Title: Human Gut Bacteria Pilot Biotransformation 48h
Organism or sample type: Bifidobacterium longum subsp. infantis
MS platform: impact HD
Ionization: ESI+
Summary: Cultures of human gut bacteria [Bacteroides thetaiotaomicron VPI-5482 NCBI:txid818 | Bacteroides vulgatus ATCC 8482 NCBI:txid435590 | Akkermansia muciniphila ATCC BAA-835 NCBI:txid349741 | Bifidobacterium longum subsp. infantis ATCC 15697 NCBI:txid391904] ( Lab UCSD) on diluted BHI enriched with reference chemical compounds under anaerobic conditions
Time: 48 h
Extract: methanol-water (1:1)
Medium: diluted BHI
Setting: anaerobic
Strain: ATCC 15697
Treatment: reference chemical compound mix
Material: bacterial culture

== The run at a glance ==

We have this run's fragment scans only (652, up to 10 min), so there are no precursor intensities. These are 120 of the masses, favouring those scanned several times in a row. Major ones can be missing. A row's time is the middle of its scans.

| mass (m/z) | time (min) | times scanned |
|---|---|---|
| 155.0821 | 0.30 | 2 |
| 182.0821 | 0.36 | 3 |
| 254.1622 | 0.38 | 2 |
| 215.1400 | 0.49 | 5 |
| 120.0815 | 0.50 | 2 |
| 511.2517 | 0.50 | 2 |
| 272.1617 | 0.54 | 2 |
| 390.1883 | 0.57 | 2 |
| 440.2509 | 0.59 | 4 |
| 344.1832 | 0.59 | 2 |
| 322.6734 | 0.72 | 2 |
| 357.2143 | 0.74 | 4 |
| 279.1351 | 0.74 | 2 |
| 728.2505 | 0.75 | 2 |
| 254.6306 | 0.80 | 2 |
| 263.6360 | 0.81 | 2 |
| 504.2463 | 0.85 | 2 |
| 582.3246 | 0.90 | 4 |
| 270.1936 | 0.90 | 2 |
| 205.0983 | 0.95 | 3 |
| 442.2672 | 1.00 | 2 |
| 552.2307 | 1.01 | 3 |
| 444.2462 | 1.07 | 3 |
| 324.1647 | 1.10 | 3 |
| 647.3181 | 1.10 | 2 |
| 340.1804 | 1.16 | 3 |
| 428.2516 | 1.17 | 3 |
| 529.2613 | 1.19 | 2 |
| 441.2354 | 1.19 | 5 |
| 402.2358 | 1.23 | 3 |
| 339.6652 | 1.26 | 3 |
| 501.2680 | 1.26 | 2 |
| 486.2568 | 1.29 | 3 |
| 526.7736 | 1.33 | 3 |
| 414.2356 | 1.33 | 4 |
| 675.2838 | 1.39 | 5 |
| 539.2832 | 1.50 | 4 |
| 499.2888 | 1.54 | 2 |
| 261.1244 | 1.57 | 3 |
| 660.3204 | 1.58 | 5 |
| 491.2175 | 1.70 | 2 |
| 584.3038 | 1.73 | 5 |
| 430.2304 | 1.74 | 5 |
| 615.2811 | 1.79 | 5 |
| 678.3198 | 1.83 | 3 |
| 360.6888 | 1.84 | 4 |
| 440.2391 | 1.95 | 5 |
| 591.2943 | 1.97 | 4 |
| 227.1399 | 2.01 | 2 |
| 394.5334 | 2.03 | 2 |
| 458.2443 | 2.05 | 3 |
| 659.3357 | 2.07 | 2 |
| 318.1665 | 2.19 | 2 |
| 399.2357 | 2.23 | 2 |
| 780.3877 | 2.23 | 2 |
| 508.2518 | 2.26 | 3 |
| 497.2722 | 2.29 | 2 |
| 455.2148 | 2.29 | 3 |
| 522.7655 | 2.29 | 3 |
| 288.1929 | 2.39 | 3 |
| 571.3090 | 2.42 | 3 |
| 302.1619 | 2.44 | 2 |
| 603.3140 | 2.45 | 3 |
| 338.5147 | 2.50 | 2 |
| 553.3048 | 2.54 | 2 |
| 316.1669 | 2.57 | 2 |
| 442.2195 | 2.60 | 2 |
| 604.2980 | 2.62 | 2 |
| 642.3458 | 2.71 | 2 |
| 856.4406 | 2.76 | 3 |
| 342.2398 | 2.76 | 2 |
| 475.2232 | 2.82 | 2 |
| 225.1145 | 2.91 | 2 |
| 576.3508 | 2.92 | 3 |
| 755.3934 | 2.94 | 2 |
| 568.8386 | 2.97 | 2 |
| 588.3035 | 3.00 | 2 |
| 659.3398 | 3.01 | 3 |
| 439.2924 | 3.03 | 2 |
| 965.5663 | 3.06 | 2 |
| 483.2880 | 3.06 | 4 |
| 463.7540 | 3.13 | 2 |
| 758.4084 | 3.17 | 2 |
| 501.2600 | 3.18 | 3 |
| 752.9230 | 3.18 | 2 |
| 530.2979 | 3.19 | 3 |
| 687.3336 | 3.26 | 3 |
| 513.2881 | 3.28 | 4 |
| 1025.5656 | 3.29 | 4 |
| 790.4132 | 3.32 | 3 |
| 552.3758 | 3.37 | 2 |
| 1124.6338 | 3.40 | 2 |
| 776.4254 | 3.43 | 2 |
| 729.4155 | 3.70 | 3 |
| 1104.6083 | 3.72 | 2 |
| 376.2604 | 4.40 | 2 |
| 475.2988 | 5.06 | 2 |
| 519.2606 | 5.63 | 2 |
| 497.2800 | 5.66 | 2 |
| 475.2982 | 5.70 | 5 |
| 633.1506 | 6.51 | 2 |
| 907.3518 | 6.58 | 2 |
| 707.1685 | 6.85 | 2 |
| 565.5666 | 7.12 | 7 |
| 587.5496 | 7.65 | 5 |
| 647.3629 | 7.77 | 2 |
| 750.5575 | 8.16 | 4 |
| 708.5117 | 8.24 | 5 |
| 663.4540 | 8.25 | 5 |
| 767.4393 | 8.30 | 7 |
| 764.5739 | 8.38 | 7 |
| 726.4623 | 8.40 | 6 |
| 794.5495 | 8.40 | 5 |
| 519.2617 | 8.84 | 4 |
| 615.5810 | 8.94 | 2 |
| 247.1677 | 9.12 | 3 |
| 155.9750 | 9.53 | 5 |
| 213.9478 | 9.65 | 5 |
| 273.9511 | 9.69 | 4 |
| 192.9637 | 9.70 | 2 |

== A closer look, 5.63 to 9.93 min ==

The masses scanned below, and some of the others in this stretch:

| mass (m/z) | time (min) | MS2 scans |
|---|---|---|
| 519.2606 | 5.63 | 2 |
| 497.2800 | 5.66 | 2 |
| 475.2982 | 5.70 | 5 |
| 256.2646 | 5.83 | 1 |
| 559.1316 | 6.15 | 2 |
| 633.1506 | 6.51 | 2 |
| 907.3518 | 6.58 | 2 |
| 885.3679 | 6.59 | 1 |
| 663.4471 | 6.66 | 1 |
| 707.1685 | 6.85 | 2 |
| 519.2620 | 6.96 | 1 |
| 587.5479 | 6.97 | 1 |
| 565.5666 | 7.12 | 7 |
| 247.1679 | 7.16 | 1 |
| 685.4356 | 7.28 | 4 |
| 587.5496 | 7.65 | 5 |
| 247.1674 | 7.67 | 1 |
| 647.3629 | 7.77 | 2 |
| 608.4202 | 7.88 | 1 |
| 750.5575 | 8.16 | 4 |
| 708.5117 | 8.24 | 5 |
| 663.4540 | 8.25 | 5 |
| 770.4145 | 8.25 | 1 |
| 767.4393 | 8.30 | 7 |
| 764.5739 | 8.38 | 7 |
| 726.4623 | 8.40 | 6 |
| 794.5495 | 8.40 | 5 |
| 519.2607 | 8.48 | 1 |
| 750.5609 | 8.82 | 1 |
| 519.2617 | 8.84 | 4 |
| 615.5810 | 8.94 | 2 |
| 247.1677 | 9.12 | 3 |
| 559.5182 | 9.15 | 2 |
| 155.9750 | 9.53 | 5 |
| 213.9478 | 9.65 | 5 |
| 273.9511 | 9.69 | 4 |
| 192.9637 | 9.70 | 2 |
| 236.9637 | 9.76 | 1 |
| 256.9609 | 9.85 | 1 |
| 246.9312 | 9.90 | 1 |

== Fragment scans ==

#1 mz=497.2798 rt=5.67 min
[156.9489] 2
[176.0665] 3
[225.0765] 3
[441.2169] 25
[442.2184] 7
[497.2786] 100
[M+H]+ of C24H40N4O5S; best candidate, uncertain: Cc1c(C)c(S(=O)(=O)NC(N)=NCCCC(N)C(=O)OC(C)(C)C)c(C)c2c1OC(C)(C)CC2. This scan alone may not settle the call. Estimated probability 0.60.
Peak formulas, by exact mass:
  225.0765 C11H13O5+
  441.2169 C20H33N4O5S+ (loss of C4H8)
  497.2786 C24H41N4O5S+ precursor
Candidates for C24H40N4O5S [M+H]+, with the chance of each:
  Cc1c(C)c(S(=O)(=O)NC(N)=NCCCC(N)C(=O)OC(C)(C)C)c(C)c2c1OC(C)(C)CC2, p=0.60
  none of these, p=0.40

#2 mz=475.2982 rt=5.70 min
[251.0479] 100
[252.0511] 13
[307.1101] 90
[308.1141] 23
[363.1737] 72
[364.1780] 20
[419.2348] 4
Likely formula C28H43O4P ([M+H]+, ion C28H44O4P+). Estimated probability 0.90. Likely class: Organic phosphoric acids and derivatives.
Peak formulas, by exact mass:
  251.0479 C12H12O4P+
  307.1101 C16H20O4P+
  363.1737 C20H28O4P+
  419.2348 C24H36O4P+ (loss of C4H8)

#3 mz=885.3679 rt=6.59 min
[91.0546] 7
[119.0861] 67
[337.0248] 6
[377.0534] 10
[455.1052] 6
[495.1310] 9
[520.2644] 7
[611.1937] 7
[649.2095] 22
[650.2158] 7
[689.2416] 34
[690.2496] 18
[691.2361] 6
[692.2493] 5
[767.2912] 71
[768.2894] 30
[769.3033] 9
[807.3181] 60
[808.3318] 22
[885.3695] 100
[M+H]+ of C53H58O8P2; best candidate, uncertain: CC(C)(c1ccccc1)c1ccc(OP2(=O)OCC3(CO2)COP(=O)(Oc2ccc(C(C)(C)c4ccccc4)cc2C(C)(C)c2ccccc2)OC3)c(C(C)(C)c2ccccc2)c1. Estimated probability 0.54.
Peak formulas, by exact mass:
  91.0546 C7H7+
  119.0861 C9H11+
  337.0248 C11H15O8P2+
  495.1310 C30H25O3P2+
  611.1937 C39H33O3P2+
  649.2095 C42H35O3P2+
  690.2496 C45H40O3P2+•
  769.3033 C51H47O3P2+
  808.3318 C47H54O8P2+•
  885.3695 C53H59O8P2+ precursor
Candidates for C53H58O8P2 [M+H]+, with the chance of each:
  CC(C)(c1ccccc1)c1ccc(OP2(=O)OCC3(CO2)COP(=O)(Oc2ccc(C(C)(C)c4ccccc4)cc2C(C)(C)c2ccccc2)OC3)c(C(C)(C)c2ccccc2)c1, p=0.54
  none of these, p=0.46

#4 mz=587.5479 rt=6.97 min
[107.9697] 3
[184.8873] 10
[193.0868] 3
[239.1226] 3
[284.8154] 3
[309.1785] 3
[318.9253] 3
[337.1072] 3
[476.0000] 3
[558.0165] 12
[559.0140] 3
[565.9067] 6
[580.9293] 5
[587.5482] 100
Likely inorganic or metal-containing ion. This scan alone may not settle the call. Estimated probability 0.78.

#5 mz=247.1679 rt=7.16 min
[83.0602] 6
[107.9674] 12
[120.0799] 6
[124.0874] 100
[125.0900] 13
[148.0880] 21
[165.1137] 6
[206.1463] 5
Best ion formula, uncertain: C12H19N6+. Estimated probability 0.74.
Peak formulas, by exact mass:
  83.0602 C4H7N2+
  124.0874 C6H10N3+
  148.0880 C8H10N3+ (loss of C4H9N3)
  165.1137 C8H13N4+ (loss of C4H6N2)

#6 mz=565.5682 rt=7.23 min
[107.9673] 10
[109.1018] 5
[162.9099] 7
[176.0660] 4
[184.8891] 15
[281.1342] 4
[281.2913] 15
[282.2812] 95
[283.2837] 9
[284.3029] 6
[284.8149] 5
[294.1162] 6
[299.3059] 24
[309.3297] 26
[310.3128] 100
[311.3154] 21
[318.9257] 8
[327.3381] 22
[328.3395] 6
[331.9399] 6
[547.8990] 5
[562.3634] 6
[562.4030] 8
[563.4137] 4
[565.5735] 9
Best ion formula, uncertain: C36H73N2O2+. The call may need more than this one scan. Estimated probability 0.81.
Peak formulas, by exact mass:
  109.1018 C8H13+
  282.2812 C18H36NO+
  299.3059 C18H39N2O+
  309.3297 C20H41N2+
  310.3128 C20H40NO+
  327.3381 C20H43N2O+
  565.5735 C36H73N2O2+ precursor
Candidates for C36H72N2O2 [M+H]+, with the chance of each:
  N-[2-(hexadecanoylamino)ethyl]octadecanamide, CCCCCCCCCCCCCCCCCC(=O)NCCNC(=O)CCCCCCCCCCCCCCC, p=0.11
  CCCCCCCCCCCCCCCC(=O)NCCN(CC)C(=O)CCCCCCCCCCCCCCC (in silico), p=0.05
  none of these, p=0.84

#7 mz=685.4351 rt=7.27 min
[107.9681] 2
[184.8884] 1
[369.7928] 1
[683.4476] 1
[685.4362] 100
Likely siloxane background ion. This scan alone may not settle the call. Estimated probability 0.91.

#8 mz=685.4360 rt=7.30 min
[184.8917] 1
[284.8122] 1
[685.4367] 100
Likely siloxane background ion. This scan alone may not settle the call. Estimated probability 0.93.

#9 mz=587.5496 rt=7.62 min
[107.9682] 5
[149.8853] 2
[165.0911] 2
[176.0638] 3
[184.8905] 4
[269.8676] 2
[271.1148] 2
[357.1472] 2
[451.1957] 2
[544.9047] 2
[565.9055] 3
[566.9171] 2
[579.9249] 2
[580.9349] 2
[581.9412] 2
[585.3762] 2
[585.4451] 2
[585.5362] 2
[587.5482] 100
Likely inorganic or metal-containing ion. This scan alone may not settle the call. Estimated probability 0.78.

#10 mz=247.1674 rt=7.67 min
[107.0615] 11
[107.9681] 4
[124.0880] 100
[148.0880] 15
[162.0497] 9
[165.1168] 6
Best ion formula, uncertain: C12H19N6+. Estimated probability 0.74.
Peak formulas, by exact mass:
  107.0615 C6H7N2+
  124.0880 C6H10N3+
  148.0880 C8H10N3+ (loss of C4H9N3)

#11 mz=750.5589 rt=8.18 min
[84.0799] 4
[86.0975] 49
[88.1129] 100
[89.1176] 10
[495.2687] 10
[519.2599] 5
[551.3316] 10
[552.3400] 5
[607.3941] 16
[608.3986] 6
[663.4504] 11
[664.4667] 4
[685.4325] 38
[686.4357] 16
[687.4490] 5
By mass alone: 88.1129 C5H14N+, 86.0975 C5H12N+. No formula scored well. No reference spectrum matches.

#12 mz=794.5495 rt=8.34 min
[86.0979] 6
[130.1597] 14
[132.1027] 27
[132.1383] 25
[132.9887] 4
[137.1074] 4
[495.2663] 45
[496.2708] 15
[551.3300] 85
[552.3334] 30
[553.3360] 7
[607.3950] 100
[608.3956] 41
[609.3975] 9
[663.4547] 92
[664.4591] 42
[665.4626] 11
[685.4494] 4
By mass alone: 132.1383 C7H18NO+, 130.1597 C8H20N+, 86.0979 C5H12N+. No formula scored well. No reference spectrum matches.

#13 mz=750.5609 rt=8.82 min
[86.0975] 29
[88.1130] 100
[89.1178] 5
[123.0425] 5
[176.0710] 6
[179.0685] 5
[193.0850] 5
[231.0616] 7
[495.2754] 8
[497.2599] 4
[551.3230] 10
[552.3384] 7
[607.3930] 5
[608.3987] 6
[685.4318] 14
By mass alone: 88.1130 C5H14N+, 86.0975 C5H12N+. No formula scored well. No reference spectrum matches.

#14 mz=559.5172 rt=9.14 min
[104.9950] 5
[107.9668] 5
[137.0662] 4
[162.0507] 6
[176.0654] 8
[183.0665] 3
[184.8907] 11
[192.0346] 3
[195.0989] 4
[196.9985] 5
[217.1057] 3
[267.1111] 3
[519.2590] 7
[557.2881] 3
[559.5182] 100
Likely inorganic or metal-containing ion. This scan alone may not settle the call. Estimated probability 0.75.

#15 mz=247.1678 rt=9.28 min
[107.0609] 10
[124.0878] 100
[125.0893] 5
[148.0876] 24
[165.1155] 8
Best ion formula, uncertain: C12H19N6+. Estimated probability 0.74.
Peak formulas, by exact mass:
  107.0609 C6H7N2+
  124.0878 C6H10N3+
  148.0876 C8H10N3+ (loss of C4H9N3)
  165.1155 C8H13N4+ (loss of C4H6N2)

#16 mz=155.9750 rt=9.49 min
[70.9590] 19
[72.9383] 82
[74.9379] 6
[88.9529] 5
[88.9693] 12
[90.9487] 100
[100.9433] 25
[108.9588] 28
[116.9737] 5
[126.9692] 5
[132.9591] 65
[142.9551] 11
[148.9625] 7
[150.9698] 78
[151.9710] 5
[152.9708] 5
Likely inorganic or metal-containing ion. Estimated probability 0.80.

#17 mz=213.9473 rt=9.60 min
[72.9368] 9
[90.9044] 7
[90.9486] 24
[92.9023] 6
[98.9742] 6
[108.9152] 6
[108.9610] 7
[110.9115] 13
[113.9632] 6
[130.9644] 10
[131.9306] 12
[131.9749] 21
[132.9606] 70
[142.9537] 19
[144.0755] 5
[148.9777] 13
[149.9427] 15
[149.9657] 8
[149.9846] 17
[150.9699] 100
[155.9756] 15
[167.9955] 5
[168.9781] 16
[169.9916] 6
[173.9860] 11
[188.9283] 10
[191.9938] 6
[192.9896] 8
Likely inorganic or metal-containing ion. Estimated probability 0.80.

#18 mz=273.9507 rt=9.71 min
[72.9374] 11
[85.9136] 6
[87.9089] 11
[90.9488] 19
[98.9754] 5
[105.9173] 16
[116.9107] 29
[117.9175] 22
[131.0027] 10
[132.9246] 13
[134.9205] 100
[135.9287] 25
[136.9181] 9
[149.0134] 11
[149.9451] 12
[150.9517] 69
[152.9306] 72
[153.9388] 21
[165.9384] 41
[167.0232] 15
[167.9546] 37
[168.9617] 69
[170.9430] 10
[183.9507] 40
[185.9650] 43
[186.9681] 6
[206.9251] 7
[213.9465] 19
Likely inorganic or metal-containing ion. Estimated probability 0.80.

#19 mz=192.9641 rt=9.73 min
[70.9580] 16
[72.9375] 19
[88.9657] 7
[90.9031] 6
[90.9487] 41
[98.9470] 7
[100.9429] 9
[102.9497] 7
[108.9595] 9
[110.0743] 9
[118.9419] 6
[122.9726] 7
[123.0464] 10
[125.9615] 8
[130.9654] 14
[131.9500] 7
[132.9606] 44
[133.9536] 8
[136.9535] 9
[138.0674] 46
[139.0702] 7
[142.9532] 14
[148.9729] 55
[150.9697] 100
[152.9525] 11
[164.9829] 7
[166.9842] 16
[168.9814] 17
Likely inorganic or metal-containing ion. Estimated probability 0.80.

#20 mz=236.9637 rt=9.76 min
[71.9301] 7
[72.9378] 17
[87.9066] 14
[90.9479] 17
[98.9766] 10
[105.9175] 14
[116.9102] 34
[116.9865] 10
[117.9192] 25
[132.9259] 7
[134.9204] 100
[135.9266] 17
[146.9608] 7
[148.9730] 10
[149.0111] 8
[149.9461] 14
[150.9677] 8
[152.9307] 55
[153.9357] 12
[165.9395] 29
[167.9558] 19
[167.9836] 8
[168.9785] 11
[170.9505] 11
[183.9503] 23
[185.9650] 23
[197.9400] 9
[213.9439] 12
Likely inorganic or metal-containing ion. Estimated probability 0.80.

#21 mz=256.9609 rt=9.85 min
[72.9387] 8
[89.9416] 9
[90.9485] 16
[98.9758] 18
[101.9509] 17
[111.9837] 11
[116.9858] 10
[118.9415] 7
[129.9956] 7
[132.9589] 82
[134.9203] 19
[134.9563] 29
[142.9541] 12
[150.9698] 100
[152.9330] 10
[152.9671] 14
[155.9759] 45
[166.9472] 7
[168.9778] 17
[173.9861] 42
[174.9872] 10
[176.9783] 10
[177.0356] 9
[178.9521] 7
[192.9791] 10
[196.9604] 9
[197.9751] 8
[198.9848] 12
Likely inorganic or metal-containing ion. Estimated probability 0.80.

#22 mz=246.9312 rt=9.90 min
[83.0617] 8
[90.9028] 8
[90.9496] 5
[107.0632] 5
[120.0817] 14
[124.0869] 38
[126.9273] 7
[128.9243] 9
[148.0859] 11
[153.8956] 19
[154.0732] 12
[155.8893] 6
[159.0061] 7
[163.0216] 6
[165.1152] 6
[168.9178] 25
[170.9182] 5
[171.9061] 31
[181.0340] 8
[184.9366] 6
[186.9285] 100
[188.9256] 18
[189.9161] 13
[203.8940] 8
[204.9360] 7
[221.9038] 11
Likely inorganic or metal-containing ion. Estimated probability 0.80.

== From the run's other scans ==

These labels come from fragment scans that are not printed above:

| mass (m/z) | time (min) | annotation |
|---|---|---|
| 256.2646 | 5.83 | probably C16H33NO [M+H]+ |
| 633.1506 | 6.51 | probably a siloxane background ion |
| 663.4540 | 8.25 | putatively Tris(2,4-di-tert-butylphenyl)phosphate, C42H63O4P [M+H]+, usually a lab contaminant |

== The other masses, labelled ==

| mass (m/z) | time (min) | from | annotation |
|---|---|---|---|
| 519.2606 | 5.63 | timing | probably [M+Na]+ of the molecule that gives 497.2800 (C24H40N4O5S) |
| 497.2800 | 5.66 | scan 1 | tentatively Cc1c(C)c(S(=O)(=O)NC(N)=NCCCC(N)C(=O)OC(C)(C)C)c(C)c2c1OC(C)(C)CC2, C24H40N4O5S [M+H]+ |
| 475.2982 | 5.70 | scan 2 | probably C28H43O4P [M+H]+ |
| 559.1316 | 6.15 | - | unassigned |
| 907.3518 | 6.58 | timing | probably [M+Na]+ of the molecule that gives 885.3679 (C53H58O8P2), usually a lab contaminant |
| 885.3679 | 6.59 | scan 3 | tentatively CC(C)(c1ccccc1)c1ccc(OP2(=O)OCC3(CO2)COP(=O)(Oc2ccc(C(C)(C)c4ccccc4)cc2C(C)(C)c2ccccc2)OC3)c(C(C)(C)c2ccccc2)c1, C53H58O8P2 [M+H]+, usually a lab contaminant |
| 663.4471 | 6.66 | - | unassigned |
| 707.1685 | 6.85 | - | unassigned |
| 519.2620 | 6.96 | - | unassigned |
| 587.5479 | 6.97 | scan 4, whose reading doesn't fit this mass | unassigned |
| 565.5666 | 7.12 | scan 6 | tentatively C36H73N2O2+ |
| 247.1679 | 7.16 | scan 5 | tentatively C12H19N6+ |
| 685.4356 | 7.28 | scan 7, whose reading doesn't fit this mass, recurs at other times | unassigned (perhaps background, or a peak's tail) |
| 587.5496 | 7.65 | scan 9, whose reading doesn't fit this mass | unassigned |
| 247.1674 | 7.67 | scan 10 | tentatively C12H19N6+ |
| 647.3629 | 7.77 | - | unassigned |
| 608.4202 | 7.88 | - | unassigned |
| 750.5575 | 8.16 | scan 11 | unassigned |
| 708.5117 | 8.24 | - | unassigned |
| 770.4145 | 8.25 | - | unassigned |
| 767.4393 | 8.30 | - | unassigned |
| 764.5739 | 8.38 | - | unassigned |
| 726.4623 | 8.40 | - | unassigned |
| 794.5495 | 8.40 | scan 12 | unassigned |
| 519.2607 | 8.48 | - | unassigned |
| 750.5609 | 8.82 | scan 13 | unassigned |
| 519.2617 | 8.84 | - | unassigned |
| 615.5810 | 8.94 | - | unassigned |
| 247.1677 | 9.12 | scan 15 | tentatively C12H19N6+ |
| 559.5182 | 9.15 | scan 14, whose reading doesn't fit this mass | unassigned |
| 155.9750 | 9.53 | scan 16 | probably an inorganic or metal-containing ion |
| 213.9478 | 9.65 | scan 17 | probably an inorganic or metal-containing ion |
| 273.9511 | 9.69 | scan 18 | probably an inorganic or metal-containing ion |
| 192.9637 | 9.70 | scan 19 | probably an inorganic or metal-containing ion |
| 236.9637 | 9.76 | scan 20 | probably an inorganic or metal-containing ion |
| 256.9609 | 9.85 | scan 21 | probably an inorganic or metal-containing ion |
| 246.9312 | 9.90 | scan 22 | probably an inorganic or metal-containing ion |

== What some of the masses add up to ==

- At 5.66 min, 2 masses probably come from one molecule, tentatively Cc1c(C)c(S(=O)(=O)NC(N)=NCCCC(N)C(=O)OC(C)(C)C)c(C)c2c1OC(C)(C)CC2 (C24H40N4O5S): 497.2800 [M+H]+ and 519.2606 [M+Na]+.
- At 6.59 min, 2 masses probably come from one molecule, tentatively CC(C)(c1ccccc1)c1ccc(OP2(=O)OCC3(CO2)COP(=O)(Oc2ccc(C(C)(C)c4ccccc4)cc2C(C)(C)c2ccccc2)OC3)c(C(C)(C)c2ccccc2)c1 (C53H58O8P2), usually a lab contaminant: 885.3679 [M+H]+ and 907.3518 [M+Na]+.